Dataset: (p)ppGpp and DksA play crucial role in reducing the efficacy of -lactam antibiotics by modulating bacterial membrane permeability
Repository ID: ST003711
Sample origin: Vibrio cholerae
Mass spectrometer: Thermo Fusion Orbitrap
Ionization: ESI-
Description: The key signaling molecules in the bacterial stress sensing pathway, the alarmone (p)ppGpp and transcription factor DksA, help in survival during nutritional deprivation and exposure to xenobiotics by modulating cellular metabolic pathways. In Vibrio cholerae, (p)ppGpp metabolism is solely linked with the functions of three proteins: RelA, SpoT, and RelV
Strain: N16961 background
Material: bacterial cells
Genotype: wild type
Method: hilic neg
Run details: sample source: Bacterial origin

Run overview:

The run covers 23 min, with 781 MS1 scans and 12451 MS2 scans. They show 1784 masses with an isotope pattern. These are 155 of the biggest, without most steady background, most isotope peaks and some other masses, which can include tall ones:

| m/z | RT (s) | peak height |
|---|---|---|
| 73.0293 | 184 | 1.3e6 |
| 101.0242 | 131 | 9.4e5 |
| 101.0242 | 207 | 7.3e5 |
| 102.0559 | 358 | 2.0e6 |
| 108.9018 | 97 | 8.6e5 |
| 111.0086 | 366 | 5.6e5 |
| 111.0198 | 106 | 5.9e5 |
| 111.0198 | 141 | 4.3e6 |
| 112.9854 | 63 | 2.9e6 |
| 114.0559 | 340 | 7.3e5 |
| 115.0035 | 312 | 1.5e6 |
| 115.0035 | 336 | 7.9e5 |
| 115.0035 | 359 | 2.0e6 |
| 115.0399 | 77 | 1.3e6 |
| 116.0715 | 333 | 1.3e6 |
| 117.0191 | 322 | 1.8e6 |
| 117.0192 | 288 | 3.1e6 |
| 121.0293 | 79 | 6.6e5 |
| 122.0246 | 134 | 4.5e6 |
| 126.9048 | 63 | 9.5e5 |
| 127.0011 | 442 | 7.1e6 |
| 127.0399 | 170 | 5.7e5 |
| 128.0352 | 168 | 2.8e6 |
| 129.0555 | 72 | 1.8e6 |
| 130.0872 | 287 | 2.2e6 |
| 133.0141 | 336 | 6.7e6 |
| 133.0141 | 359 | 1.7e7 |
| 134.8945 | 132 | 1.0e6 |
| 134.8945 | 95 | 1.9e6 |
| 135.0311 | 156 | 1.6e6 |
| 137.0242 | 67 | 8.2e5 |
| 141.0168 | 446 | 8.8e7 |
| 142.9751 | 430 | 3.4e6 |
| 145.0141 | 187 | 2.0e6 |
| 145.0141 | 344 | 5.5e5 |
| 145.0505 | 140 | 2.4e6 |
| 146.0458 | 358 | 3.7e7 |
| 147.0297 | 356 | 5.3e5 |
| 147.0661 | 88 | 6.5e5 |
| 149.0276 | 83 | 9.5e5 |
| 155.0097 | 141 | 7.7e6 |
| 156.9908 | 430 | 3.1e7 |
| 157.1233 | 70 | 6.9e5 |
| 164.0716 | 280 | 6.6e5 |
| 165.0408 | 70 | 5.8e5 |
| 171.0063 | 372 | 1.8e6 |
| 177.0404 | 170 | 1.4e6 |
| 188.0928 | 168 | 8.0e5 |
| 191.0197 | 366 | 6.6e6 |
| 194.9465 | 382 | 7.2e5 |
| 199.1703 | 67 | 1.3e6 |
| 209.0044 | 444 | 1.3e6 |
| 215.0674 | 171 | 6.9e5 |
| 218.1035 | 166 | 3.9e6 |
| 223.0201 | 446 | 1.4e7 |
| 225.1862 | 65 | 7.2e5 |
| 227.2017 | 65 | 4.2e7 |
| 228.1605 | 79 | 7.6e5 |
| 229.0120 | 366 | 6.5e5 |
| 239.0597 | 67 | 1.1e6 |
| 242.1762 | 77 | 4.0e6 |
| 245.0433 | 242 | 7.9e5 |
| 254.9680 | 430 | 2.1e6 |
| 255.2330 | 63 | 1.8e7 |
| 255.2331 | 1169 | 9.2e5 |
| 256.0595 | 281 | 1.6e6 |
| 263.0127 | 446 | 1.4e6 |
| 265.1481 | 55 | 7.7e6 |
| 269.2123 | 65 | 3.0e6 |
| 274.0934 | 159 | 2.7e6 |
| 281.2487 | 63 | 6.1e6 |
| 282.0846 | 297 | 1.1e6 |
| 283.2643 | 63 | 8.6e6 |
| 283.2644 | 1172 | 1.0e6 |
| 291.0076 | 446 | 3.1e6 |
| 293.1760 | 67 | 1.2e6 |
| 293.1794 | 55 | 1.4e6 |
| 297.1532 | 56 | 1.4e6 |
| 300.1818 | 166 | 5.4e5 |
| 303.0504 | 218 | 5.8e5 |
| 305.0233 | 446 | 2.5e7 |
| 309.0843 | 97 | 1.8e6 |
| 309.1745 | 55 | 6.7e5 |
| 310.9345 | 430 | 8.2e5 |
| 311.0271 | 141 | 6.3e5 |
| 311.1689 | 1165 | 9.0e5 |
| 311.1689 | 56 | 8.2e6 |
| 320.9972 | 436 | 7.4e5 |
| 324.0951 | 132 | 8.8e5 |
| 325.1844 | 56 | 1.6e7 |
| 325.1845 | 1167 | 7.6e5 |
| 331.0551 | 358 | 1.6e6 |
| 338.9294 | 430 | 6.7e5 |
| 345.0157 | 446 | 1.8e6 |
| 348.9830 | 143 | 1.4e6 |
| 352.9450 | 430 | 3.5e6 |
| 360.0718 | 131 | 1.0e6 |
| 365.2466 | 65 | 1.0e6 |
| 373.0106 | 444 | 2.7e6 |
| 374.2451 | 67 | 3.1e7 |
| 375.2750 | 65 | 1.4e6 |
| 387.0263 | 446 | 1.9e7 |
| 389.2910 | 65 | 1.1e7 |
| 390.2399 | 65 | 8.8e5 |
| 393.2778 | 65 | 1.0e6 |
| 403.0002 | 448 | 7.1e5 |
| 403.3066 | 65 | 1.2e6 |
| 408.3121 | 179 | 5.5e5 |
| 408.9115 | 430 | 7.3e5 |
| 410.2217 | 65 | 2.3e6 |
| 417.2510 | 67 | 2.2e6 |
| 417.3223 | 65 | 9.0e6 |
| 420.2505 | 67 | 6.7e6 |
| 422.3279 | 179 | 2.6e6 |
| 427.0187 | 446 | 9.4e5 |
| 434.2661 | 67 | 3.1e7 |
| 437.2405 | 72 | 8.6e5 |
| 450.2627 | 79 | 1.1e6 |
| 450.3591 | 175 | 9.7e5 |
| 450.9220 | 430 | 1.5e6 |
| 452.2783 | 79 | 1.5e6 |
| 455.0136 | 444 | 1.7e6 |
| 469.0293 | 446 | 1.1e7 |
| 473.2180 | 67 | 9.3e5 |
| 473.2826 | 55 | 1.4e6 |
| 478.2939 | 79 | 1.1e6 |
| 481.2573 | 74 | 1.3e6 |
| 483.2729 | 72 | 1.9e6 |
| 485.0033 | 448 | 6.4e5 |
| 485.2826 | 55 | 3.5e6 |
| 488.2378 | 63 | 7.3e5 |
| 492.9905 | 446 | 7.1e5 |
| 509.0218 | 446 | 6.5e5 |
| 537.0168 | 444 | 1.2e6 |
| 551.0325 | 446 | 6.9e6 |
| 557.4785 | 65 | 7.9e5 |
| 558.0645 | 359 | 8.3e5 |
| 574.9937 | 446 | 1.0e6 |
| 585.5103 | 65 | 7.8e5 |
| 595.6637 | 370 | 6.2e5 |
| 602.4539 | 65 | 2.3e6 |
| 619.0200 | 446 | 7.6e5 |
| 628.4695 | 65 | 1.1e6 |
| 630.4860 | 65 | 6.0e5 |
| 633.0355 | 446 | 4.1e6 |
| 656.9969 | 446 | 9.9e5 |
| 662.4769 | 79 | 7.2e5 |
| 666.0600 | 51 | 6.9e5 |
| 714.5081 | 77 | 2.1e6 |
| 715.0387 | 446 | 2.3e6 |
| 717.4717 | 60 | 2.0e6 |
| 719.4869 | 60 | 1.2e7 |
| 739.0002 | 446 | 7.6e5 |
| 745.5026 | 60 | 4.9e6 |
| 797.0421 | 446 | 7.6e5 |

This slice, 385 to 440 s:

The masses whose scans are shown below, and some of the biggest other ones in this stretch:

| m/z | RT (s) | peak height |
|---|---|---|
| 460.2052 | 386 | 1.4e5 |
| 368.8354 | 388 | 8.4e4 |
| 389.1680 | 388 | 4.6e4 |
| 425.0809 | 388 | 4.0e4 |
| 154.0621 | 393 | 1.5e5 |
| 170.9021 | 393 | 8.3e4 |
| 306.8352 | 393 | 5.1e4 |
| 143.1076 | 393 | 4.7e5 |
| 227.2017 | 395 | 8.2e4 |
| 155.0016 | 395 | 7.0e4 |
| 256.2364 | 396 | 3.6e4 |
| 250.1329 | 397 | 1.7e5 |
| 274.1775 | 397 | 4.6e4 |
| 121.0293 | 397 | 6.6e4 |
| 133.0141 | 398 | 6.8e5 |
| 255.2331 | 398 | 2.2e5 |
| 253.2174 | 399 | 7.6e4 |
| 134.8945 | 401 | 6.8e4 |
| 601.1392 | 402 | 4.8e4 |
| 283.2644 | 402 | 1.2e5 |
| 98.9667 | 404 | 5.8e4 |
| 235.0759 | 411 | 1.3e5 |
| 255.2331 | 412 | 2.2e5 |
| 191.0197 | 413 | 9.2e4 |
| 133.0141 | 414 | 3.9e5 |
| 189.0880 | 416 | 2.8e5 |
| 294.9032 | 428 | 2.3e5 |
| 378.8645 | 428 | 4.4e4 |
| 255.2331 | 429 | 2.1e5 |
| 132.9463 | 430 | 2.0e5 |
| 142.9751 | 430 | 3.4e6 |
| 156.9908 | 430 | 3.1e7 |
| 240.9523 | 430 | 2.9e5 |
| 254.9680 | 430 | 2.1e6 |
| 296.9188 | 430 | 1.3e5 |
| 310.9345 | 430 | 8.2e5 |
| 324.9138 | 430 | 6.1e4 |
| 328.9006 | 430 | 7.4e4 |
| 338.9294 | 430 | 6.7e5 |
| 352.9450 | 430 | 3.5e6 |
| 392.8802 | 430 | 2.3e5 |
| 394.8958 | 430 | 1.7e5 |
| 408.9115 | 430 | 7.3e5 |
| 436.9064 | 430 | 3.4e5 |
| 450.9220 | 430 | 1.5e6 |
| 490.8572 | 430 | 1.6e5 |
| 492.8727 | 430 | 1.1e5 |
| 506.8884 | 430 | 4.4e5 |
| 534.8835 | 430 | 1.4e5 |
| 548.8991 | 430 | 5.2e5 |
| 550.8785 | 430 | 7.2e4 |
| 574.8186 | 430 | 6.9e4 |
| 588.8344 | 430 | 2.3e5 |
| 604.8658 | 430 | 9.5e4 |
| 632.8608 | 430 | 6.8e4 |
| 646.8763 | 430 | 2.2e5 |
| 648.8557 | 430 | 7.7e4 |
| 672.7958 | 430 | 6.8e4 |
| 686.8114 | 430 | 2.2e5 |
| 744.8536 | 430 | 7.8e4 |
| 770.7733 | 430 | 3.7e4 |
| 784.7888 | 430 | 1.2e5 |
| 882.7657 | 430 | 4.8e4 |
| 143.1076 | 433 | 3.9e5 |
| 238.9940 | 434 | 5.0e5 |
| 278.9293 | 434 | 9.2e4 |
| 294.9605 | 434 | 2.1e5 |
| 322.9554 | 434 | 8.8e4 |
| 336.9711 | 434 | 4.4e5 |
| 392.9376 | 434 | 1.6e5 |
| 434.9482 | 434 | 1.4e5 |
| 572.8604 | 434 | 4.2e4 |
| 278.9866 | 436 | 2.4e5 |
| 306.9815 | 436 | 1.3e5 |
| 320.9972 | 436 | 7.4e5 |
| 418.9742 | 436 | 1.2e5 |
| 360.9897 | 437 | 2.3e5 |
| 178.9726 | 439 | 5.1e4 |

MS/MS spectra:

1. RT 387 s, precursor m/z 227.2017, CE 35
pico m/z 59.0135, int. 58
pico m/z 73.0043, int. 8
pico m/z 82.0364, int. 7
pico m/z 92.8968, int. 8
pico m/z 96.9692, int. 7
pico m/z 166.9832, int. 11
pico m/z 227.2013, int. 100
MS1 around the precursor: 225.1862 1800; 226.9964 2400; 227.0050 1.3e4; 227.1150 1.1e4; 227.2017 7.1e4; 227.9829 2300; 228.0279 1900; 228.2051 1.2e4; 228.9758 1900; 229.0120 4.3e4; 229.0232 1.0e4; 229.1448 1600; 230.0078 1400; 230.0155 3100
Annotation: C14H27O2-; most likely C14H28O2 as [M-H]-. No structure assigned.
Annotated peaks:
  m/z 59.0135 C2H3O2-
  m/z 227.2013 C14H27O2- (precursor)
Chance of each structure for C14H28O2 [M-H]-:
  Myristic acid, CCCCCCCCCCCCCC(=O)O 0.46
  something else 0.54

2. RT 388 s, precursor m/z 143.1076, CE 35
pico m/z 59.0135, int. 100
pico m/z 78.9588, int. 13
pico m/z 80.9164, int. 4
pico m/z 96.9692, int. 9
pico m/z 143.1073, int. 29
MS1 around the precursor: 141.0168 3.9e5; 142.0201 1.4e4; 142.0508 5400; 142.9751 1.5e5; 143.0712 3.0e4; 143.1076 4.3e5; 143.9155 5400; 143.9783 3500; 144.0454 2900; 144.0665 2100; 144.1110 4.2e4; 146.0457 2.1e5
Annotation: C8H15O2-; most likely C8H16O2 as [M-H]-. No structure assigned. A better scan would help confirm this.
Annotated peaks:
  m/z 59.0135 C2H3O2-
  m/z 143.1073 C8H15O2- (precursor)
Chance of each structure for C8H16O2 [M-H]-:
  Hexyl acetate, CCCCCCOC(C)=O 0.16
  octanoate, CCCCCCCC(=O)O 0.09
  something else 0.75

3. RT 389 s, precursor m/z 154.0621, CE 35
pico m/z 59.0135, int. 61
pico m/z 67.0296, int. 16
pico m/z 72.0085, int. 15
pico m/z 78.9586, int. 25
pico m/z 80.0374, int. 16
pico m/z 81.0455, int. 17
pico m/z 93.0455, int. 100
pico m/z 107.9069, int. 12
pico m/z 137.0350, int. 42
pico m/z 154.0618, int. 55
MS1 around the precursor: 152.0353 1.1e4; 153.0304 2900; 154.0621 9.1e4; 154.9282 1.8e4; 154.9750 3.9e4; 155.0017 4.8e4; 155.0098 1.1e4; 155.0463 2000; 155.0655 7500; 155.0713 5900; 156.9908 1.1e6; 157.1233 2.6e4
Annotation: [M-H]- of C6H9N3O2. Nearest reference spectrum histidine, NC(Cc1cnc[nH]1)C(=O)O; the fit is partial, so an isomer is as likely. (Organic acids and derivatives > Carboxylic acids and derivatives).
Annotated peaks:
  m/z 67.0296 C3H3N2-
  m/z 72.0085 C2H2NO2-
  m/z 80.0374 C4H4N2-•
  m/z 81.0455 C4H5N2-
  m/z 93.0455 C5H5N2-
  m/z 137.0350 C6H5N2O2-
  m/z 154.0618 C6H8N3O2- (precursor)

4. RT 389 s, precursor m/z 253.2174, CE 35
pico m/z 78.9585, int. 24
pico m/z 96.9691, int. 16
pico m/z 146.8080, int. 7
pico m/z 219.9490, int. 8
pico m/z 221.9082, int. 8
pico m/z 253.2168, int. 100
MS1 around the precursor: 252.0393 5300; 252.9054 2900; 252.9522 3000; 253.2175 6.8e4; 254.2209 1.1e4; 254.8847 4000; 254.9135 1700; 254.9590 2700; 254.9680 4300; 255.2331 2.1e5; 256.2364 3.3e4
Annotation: Best ion formula, uncertain: C16H29O2-.

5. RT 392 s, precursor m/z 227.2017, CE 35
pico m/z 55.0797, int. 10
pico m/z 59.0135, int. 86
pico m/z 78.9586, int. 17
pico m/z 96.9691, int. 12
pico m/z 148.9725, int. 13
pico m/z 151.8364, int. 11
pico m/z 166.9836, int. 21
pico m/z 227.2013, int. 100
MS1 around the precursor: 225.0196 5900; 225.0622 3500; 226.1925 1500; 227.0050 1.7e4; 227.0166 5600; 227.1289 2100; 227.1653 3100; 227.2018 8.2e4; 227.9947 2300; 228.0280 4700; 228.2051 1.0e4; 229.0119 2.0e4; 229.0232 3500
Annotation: C14H27O2-; most likely C14H28O2 as [M-H]-. No structure assigned.
Annotated peaks:
  m/z 59.0135 C2H3O2-
  m/z 227.2013 C14H27O2- (precursor)
Chance of each structure for C14H28O2 [M-H]-:
  Myristic acid, CCCCCCCCCCCCCC(=O)O 0.47
  something else 0.53

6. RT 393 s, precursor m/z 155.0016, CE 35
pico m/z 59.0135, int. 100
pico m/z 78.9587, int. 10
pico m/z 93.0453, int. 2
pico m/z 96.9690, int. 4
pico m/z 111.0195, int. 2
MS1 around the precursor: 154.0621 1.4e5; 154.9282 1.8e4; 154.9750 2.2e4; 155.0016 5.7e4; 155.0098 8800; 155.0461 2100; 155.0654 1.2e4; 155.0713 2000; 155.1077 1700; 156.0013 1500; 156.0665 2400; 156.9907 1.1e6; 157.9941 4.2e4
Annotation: Tentative formulas, best first: C3H7O5S- 0.51. If right, neutral C3H8O5S, [M-H]-. The spectrum may be mixed.

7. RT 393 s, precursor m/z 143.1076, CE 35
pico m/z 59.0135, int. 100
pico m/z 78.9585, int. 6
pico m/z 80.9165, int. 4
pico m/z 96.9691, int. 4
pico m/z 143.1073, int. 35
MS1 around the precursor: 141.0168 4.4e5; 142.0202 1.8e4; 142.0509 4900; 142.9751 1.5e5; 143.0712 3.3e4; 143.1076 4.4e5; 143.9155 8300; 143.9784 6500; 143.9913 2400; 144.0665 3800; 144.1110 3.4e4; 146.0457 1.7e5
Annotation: C8H15O2-; most likely C8H16O2 as [M-H]-. No structure assigned.
Annotated peaks:
  m/z 59.0135 C2H3O2-
  m/z 143.1073 C8H15O2- (precursor)
Chance of each structure for C8H16O2 [M-H]-:
  octanoate, CCCCCCCC(=O)O 0.09
  Hexyl acetate, CCCCCCOC(C)=O 0.06
  3,3-dimethylhexanoic acid, CCCC(C)(C)CC(=O)O 0.03
  oct-4-ene-1,2-diol, CCCC=CCC(O)CO 0.03
  3,5-dimethylhexanoic acid, CC(C)CC(C)CC(=O)O 0.03
  something else 0.76

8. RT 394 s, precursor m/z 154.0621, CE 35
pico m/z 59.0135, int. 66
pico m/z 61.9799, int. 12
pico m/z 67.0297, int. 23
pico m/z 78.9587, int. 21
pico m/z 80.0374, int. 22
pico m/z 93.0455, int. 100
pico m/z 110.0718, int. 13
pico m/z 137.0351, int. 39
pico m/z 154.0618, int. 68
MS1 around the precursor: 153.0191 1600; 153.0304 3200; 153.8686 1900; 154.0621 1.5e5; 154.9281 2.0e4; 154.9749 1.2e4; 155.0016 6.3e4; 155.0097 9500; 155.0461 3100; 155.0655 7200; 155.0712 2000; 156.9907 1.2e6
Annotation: [M-H]- of C6H9N3O2, probably histidine, NC(Cc1c[nH]cn1)C(=O)O. Class: Carboxylic acids and derivatives.
Annotated peaks:
  m/z 59.0135 C2H3O2- acetate or sugar cross-ring ion
  m/z 67.0297 C3H3N2-
  m/z 80.0374 C4H4N2-•
  m/z 93.0455 C5H5N2-
  m/z 110.0718 C5H8N3-
  m/z 137.0351 C6H5N2O2-
  m/z 154.0618 C6H8N3O2- (precursor)
Chance of each structure for C6H9N3O2 [M-H]-:
  histidine, NC(Cc1c[nH]cn1)C(=O)O 0.88
  something else 0.12

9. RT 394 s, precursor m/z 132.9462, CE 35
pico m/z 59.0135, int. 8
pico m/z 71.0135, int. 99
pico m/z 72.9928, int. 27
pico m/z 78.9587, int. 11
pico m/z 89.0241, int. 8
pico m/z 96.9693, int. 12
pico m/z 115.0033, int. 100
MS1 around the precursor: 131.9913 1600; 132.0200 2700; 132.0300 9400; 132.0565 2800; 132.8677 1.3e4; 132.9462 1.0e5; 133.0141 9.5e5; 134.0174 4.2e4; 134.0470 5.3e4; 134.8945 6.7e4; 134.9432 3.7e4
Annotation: Reads as inorganic or metal-containing ion. A better scan would help confirm this. The spectrum may be mixed.

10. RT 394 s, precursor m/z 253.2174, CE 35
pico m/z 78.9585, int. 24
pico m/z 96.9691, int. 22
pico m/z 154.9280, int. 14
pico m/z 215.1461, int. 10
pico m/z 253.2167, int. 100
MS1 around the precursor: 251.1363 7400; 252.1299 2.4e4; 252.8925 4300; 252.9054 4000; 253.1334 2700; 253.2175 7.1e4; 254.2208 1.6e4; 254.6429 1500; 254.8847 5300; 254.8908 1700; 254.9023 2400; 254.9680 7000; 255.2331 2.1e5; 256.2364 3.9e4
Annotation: Best ion formula, uncertain: C16H29O2-. A better scan would help confirm this.

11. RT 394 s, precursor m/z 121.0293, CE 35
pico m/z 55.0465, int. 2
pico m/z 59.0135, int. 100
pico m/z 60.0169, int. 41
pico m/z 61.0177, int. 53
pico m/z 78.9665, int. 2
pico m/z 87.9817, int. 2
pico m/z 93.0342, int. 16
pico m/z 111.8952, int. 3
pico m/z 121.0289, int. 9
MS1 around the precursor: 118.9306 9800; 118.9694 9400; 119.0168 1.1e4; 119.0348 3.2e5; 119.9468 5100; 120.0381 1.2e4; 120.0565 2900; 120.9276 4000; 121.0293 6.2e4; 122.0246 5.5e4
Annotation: C7H5O2-; most likely C7H6O2 as [M-H]-. No structure assigned.

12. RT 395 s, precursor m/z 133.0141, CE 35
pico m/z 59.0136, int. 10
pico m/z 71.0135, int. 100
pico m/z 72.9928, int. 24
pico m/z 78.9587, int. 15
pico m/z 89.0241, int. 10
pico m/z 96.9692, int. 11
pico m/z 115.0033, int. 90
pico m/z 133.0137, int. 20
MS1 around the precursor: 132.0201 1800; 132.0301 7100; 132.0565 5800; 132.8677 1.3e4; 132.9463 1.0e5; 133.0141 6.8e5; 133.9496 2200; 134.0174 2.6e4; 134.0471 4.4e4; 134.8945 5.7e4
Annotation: Ion formula C4H5O5-; adduct and structure open.
Annotated peaks:
  m/z 59.0136 C2H3O2-
  m/z 71.0135 C3H3O2-
  m/z 72.9928 C2HO3-
  m/z 89.0241 C3H5O3-
  m/z 115.0033 C4H3O4-
  m/z 133.0137 C4H5O5- (precursor)

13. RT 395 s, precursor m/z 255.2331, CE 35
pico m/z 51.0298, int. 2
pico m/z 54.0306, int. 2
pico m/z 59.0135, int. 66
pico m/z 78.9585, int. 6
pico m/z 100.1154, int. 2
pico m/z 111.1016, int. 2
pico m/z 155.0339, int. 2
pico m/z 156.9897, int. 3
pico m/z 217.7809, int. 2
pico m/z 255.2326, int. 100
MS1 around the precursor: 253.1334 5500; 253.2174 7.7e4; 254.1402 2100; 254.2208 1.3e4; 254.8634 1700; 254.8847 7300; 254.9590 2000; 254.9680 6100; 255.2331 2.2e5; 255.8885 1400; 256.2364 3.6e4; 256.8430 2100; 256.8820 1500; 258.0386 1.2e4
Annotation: C16H31O2-; most likely C16H32O2 as [M-H]-. No structure assigned.
Annotated peaks:
  m/z 59.0135 C2H3O2-
  m/z 255.2326 C16H31O2- (precursor)
Chance of each structure for C16H32O2 [M-H]-:
  Palmitic acid, CCCCCCCCCCCCCCCC(=O)O 0.45
  Tetradecyl acetate, CCCCCCCCCCCCCCOC(C)=O 0.05
  3,13-dimethyltetradecanoic acid, CC(C)CCCCCCCCCC(C)CC(=O)O 0.04
  something else 0.46

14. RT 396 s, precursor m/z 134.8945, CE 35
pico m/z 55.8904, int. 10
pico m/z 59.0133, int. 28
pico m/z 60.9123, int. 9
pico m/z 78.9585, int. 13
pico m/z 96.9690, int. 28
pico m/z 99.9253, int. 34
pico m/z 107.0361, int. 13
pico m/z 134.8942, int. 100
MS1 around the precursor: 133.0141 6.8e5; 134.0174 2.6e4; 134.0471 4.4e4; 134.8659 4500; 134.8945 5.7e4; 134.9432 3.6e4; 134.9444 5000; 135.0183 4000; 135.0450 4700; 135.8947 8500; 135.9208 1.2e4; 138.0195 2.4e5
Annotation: Reads as inorganic or metal-containing ion. A better scan would help confirm this. The spectrum may be mixed.

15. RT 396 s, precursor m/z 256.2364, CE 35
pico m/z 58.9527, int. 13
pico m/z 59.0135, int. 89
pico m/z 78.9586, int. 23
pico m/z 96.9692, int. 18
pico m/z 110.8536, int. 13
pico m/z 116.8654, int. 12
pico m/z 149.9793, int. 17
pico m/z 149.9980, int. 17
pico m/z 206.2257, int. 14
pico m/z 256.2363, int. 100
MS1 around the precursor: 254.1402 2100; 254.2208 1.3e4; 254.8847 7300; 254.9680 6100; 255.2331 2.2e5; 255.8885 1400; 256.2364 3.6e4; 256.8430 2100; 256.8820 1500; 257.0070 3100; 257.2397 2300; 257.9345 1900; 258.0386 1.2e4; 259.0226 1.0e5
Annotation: Ion formula C16H31O2-; adduct and structure open. What was isolated is the M+1 isotope of that ion.

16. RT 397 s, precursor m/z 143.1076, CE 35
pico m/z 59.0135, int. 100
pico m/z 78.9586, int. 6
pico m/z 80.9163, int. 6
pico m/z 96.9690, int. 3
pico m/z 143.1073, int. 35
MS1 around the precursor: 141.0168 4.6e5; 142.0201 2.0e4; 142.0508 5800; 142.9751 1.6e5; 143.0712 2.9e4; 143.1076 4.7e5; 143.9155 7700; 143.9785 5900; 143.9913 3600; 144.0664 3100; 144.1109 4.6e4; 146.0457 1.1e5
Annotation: C8H15O2-; most likely C8H16O2 as [M-H]-. No structure assigned.
Annotated peaks:
  m/z 59.0135 C2H3O2-
  m/z 143.1073 C8H15O2- (precursor)
Chance of each structure for C8H16O2 [M-H]-:
  octanoate, CCCCCCCC(=O)O 0.09
  Hexyl acetate, CCCCCCOC(C)=O 0.06
  3,3-dimethylhexanoic acid, CCCC(C)(C)CC(=O)O 0.03
  oct-4-ene-1,2-diol, CCCC=CCC(O)CO 0.03
  3,5-dimethylhexanoic acid, CC(C)CC(C)CC(=O)O 0.03
  something else 0.76

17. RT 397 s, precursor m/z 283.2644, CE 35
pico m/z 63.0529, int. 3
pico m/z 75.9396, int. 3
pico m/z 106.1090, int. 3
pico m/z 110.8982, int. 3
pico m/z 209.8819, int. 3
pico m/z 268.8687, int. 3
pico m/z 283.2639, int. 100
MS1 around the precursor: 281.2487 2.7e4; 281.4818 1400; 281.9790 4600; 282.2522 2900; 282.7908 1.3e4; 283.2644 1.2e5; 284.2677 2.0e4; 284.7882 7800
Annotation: Best ion formula, uncertain: C18H35O2-.

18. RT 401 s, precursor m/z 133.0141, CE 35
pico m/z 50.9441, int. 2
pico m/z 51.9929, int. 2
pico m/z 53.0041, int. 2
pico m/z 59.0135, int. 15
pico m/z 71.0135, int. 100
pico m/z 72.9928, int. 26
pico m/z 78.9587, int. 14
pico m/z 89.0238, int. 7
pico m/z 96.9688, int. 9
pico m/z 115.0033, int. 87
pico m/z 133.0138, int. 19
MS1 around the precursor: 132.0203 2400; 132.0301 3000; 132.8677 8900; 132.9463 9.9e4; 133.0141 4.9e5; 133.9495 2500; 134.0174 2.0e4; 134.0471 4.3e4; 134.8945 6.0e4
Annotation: [M-H]- of Malic acid (C4H6O5); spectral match. O=C(O)CC(O)C(=O)O. Class: Organic acids and derivatives > Hydroxy acids and derivatives.
Annotated peaks:
  m/z 59.0135 C2H3O2- acetate or sugar cross-ring ion
  m/z 71.0135 C3H3O2-
  m/z 72.9928 C2HO3-
  m/z 89.0238 C3H5O3-
  m/z 115.0033 C4H3O4-
  m/z 133.0138 C4H5O5- (precursor)

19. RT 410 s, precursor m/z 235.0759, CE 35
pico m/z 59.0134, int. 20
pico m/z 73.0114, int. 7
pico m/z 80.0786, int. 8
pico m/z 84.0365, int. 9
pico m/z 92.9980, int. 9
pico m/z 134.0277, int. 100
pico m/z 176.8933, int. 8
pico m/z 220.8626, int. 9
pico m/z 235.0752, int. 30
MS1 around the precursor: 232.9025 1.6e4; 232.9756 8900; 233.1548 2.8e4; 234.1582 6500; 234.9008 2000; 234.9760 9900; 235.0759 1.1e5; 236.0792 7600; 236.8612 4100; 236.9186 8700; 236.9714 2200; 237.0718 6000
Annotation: Best ion formula, uncertain: C8H15N2O4S-.
Annotated peaks:
  m/z 59.0134 C2H3O2-
  m/z 73.0114 C3H5S-
  m/z 134.0277 C4H8NO2S-
  m/z 235.0752 C8H15N2O4S- (precursor)
Chance of each structure for C8H16N2O4S [M-H]-:
  homolanthionine, NC(CCSCCC(N)C(=O)O)C(=O)O 0.39
  something else 0.61

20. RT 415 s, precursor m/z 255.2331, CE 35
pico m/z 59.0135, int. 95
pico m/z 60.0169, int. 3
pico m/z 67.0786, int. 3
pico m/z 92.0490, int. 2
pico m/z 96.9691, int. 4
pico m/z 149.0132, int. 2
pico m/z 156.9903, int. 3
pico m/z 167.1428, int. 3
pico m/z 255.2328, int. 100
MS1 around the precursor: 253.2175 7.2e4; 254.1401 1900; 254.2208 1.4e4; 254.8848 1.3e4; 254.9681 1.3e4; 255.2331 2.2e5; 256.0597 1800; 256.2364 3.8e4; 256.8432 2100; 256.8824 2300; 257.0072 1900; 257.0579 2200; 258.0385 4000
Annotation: C16H31O2-; most likely C16H32O2 as [M-H]-. No structure assigned. Class: Fatty Acyls.
Annotated peaks:
  m/z 59.0135 C2H3O2-
  m/z 255.2328 C16H31O2- (precursor)

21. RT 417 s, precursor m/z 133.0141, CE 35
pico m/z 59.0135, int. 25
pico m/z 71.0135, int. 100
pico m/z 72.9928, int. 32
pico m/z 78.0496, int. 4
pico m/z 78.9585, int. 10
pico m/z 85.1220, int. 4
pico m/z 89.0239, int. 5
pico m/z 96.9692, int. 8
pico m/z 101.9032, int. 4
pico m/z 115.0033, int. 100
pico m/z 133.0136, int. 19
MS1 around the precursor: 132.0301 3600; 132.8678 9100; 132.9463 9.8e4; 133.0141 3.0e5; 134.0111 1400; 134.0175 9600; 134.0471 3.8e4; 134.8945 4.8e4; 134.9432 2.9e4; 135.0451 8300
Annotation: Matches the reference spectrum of Malic acid. Formula C4H6O5, ion [M-H]-, structure O=C(O)CC(O)C(=O)O. Isomers are not excluded. Class: Hydroxy acids and derivatives.
Annotated peaks:
  m/z 59.0135 C2H3O2- acetate or sugar cross-ring ion
  m/z 71.0135 C3H3O2-
  m/z 72.9928 C2HO3-
  m/z 89.0239 C3H5O3-
  m/z 115.0033 C4H3O4-
  m/z 133.0136 C4H5O5- (precursor)

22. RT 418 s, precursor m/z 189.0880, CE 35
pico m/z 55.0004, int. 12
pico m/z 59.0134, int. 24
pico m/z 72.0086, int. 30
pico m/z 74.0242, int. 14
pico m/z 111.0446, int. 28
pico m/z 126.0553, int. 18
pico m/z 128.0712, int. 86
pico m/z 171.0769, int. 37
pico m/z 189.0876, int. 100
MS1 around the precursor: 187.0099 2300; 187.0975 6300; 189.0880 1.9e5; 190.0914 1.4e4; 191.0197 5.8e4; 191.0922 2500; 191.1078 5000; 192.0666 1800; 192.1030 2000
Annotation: Level 3: C7H14N2O4 | [M-H]- | 2,6-diaminopimelic acid or isomer | NC(CCCC(N)C(=O)O)C(=O)O. Belongs to Organic acids and derivatives / Carboxylic acids and derivatives.
Annotated peaks:
  m/z 72.0086 C2H2NO2-
  m/z 74.0242 C2H4NO2-
  m/z 111.0446 C6H7O2-
  m/z 126.0553 C6H8NO2-
  m/z 128.0712 C6H10NO2-
  m/z 171.0769 C7H11N2O3-
  m/z 189.0876 C7H13N2O4- (precursor)

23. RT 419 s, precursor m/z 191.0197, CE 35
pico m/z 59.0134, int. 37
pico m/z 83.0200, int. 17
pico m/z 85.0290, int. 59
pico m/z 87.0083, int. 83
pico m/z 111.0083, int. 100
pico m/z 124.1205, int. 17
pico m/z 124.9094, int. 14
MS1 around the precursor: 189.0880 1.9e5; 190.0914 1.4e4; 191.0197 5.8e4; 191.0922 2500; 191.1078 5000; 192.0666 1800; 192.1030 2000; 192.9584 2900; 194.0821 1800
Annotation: Ion formula C6H7O7-; adduct and structure open. Class: Carboxylic acids and derivatives.
Annotated peaks:
  m/z 59.0134 C2H3O2-
  m/z 85.0290 C4H5O2-
  m/z 87.0083 C3H3O3-
  m/z 111.0083 C5H3O3-

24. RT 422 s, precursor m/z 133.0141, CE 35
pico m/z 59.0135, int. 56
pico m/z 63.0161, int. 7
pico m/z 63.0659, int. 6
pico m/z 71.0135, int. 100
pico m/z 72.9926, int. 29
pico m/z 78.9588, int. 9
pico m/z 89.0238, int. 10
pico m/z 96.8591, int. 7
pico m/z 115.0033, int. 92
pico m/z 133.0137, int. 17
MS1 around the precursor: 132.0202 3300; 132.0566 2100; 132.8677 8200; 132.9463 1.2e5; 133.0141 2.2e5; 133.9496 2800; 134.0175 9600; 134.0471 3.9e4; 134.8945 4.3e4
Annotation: [M-H]-, C4H6O5, O=C(O)CC(O)C(=O)O, Malic acid [level 2]. Class: Organic acids and derivatives > Hydroxy acids and derivatives.
Annotated peaks:
  m/z 59.0135 C2H3O2- acetate or sugar cross-ring ion
  m/z 71.0135 C3H3O2-
  m/z 72.9926 C2HO3-
  m/z 89.0238 C3H5O3-
  m/z 115.0033 C4H3O4-
  m/z 133.0137 C4H5O5- (precursor)

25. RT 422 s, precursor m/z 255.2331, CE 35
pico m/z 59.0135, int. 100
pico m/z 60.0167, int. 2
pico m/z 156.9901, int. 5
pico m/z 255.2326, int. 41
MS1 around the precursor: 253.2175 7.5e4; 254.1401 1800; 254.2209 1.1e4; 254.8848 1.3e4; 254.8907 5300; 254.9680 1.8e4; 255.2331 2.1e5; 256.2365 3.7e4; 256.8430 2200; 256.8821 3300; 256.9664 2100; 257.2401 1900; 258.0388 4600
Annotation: C16H31O2-; most likely C16H32O2 as [M-H]-. No structure assigned. Class: Fatty Acyls.
Annotated peaks:
  m/z 59.0135 C2H3O2-
  m/z 255.2326 C16H31O2- (precursor)

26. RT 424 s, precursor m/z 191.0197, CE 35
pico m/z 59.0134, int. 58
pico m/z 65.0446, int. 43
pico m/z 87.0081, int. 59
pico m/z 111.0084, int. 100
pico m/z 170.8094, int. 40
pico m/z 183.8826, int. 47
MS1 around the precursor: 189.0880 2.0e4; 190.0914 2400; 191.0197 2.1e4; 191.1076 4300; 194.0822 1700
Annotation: Ion formula C6H7O7-; adduct and structure open.
Annotated peaks:
  m/z 59.0134 C2H3O2-
  m/z 87.0081 C3H3O3-
  m/z 111.0084 C5H3O3-

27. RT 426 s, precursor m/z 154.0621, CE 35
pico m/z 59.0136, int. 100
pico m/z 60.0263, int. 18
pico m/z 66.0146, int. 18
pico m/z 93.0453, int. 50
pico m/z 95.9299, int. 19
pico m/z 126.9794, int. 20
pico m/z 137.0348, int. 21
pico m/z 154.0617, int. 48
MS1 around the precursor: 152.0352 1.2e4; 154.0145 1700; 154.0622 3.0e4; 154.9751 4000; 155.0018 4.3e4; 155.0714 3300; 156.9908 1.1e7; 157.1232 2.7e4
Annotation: C6H8N3O2-; most likely C6H9N3O2 as [M-H]-. No structure assigned. Class: Carboxylic acids and derivatives.
Annotated peaks:
  m/z 59.0136 C2H3O2-
  m/z 93.0453 C5H5N2-
  m/z 137.0348 C6H5N2O2-
  m/z 154.0617 C6H8N3O2- (precursor)
Chance of each structure for C6H9N3O2 [M-H]-:
  histidine, NC(Cc1c[nH]cn1)C(=O)O 0.17
  3-amino-3-(1H-imidazol-5-yl)propanoic acid, NC(CC(=O)O)c1cnc[nH]1 0.15
  2-(2-amino-1H-pyrimidin-2-yl)acetic acid, NC1(CC(=O)O)N=CC=CN1 0.05
  2-(2-amino-1H-pyrazin-2-yl)acetic acid, NC1(CC(=O)O)C=NC=CN1 0.03
  something else 0.60

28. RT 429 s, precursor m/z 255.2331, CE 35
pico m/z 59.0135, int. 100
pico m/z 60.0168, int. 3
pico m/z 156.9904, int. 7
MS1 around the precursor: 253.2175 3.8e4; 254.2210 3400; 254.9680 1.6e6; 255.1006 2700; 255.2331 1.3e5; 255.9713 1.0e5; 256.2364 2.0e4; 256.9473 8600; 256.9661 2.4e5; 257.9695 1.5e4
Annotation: C16H31O2-; most likely C16H32O2 as [M-H]-. No structure assigned. Class: Fatty Acyls.
Annotated peaks:
  m/z 59.0135 C2H3O2-

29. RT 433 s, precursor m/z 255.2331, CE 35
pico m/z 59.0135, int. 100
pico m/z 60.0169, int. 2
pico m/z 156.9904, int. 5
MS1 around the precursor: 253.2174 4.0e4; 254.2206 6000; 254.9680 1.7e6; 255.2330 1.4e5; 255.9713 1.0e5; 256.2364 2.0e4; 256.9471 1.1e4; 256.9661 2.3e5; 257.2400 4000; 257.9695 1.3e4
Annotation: C16H31O2-; most likely C16H32O2 as [M-H]-. No structure assigned. Class: Fatty Acyls.
Annotated peaks:
  m/z 59.0135 C2H3O2-

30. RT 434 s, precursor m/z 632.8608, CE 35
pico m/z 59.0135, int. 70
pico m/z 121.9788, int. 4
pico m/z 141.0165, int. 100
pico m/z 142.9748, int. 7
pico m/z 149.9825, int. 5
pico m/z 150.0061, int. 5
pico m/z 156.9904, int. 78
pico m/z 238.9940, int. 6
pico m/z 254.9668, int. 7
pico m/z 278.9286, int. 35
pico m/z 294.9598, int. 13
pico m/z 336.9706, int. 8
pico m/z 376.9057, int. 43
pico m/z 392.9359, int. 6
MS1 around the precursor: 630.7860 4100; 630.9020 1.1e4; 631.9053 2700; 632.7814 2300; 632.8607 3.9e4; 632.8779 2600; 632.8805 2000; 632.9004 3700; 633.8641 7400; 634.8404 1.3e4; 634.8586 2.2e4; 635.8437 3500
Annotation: Likely salt cluster ion: C7H13O20P2Na5K-.

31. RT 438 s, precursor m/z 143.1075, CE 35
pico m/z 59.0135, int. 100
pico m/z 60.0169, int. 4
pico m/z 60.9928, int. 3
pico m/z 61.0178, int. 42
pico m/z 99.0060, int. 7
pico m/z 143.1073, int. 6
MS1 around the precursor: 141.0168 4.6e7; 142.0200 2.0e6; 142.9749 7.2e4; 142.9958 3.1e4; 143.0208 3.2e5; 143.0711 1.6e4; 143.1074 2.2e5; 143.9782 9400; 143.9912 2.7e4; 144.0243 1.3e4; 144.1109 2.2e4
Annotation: C8H15O2-; most likely C8H16O2 as [M-H]-. No structure assigned.
Annotated peaks:
  m/z 59.0135 C2H3O2-
  m/z 143.1073 C8H15O2- (precursor)
Chance of each structure for C8H16O2 [M-H]-:
  Hexyl acetate, CCCCCCOC(C)=O 0.26
  something else 0.74

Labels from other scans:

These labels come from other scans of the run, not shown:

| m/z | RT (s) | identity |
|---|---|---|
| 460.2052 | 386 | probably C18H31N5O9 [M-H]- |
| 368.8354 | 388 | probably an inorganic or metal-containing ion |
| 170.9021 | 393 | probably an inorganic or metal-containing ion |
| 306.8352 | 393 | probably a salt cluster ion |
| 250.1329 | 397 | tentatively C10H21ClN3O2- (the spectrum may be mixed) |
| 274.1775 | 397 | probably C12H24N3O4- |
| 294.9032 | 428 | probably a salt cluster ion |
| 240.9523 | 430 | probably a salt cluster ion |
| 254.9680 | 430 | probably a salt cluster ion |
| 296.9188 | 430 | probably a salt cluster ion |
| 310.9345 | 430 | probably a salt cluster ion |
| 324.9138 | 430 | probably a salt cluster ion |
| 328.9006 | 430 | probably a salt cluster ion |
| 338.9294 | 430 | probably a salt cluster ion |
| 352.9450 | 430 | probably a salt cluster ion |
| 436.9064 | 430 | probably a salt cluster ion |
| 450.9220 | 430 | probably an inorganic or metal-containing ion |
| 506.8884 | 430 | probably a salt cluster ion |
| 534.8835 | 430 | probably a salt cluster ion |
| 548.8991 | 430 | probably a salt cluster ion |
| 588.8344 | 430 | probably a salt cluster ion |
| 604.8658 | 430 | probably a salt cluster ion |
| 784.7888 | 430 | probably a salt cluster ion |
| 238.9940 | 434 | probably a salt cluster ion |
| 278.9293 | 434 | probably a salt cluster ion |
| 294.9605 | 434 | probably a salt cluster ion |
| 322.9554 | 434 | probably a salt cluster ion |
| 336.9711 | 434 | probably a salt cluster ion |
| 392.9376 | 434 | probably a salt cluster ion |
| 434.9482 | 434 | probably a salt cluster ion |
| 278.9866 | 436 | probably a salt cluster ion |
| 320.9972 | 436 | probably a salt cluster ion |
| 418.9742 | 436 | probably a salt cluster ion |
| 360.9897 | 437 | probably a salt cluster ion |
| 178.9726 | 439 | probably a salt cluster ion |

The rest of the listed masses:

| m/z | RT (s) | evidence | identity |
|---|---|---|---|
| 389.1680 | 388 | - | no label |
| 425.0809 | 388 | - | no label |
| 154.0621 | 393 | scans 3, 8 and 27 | likely histidine, C6H9N3O2 [M-H]- |
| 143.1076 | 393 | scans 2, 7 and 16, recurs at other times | probably C8H16O2 [M-H]- (perhaps background, or a peak's tail) |
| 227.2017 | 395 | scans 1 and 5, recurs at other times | probably C14H28O2 [M-H]- (perhaps background, or a peak's tail) |
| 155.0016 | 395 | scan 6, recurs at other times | no label (perhaps background, or a peak's tail) |
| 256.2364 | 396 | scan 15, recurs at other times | perhaps an isotope peak of C16H31O2- (perhaps background, or a peak's tail) |
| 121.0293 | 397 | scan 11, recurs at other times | probably C7H6O2 [M-H]- (perhaps background, or a peak's tail) |
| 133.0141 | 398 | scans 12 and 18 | putatively Malic acid, C4H6O5 [M-H]- |
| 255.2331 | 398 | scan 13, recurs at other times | probably C16H32O2 [M-H]- (perhaps background, or a peak's tail) |
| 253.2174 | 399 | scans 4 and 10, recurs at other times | tentatively C16H29O2- (perhaps background, or a peak's tail) |
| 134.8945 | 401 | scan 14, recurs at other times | probably an inorganic or metal-containing ion (perhaps background, or a peak's tail) |
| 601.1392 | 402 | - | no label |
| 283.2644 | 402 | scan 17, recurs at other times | tentatively C18H35O2- (perhaps background, or a peak's tail) |
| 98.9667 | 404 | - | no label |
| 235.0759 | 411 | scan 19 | tentatively C8H15N2O4S- |
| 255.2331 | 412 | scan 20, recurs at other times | probably C16H32O2 [M-H]- (perhaps background, or a peak's tail) |
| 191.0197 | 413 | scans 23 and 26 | C6H7O7- |
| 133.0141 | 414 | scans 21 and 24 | putatively Malic acid, C4H6O5 [M-H]- |
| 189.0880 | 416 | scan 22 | tentatively 2,6-diaminopimelic acid or an isomer, C7H14N2O4 [M-H]- |
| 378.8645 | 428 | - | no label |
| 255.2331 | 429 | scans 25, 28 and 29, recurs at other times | probably C16H32O2 [M-H]- (perhaps background, or a peak's tail) |
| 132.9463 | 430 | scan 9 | probably an inorganic or metal-containing ion |
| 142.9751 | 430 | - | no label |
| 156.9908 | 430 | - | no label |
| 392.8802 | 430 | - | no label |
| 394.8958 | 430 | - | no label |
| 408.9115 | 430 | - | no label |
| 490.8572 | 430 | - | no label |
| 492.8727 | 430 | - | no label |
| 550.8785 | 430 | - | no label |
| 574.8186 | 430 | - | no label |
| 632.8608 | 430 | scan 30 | probably a salt cluster ion |
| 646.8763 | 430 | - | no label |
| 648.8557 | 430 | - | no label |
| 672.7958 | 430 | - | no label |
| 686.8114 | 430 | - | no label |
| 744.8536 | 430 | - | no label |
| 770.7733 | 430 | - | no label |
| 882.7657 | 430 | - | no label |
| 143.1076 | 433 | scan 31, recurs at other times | probably C8H16O2 [M-H]- (perhaps background, or a peak's tail) |
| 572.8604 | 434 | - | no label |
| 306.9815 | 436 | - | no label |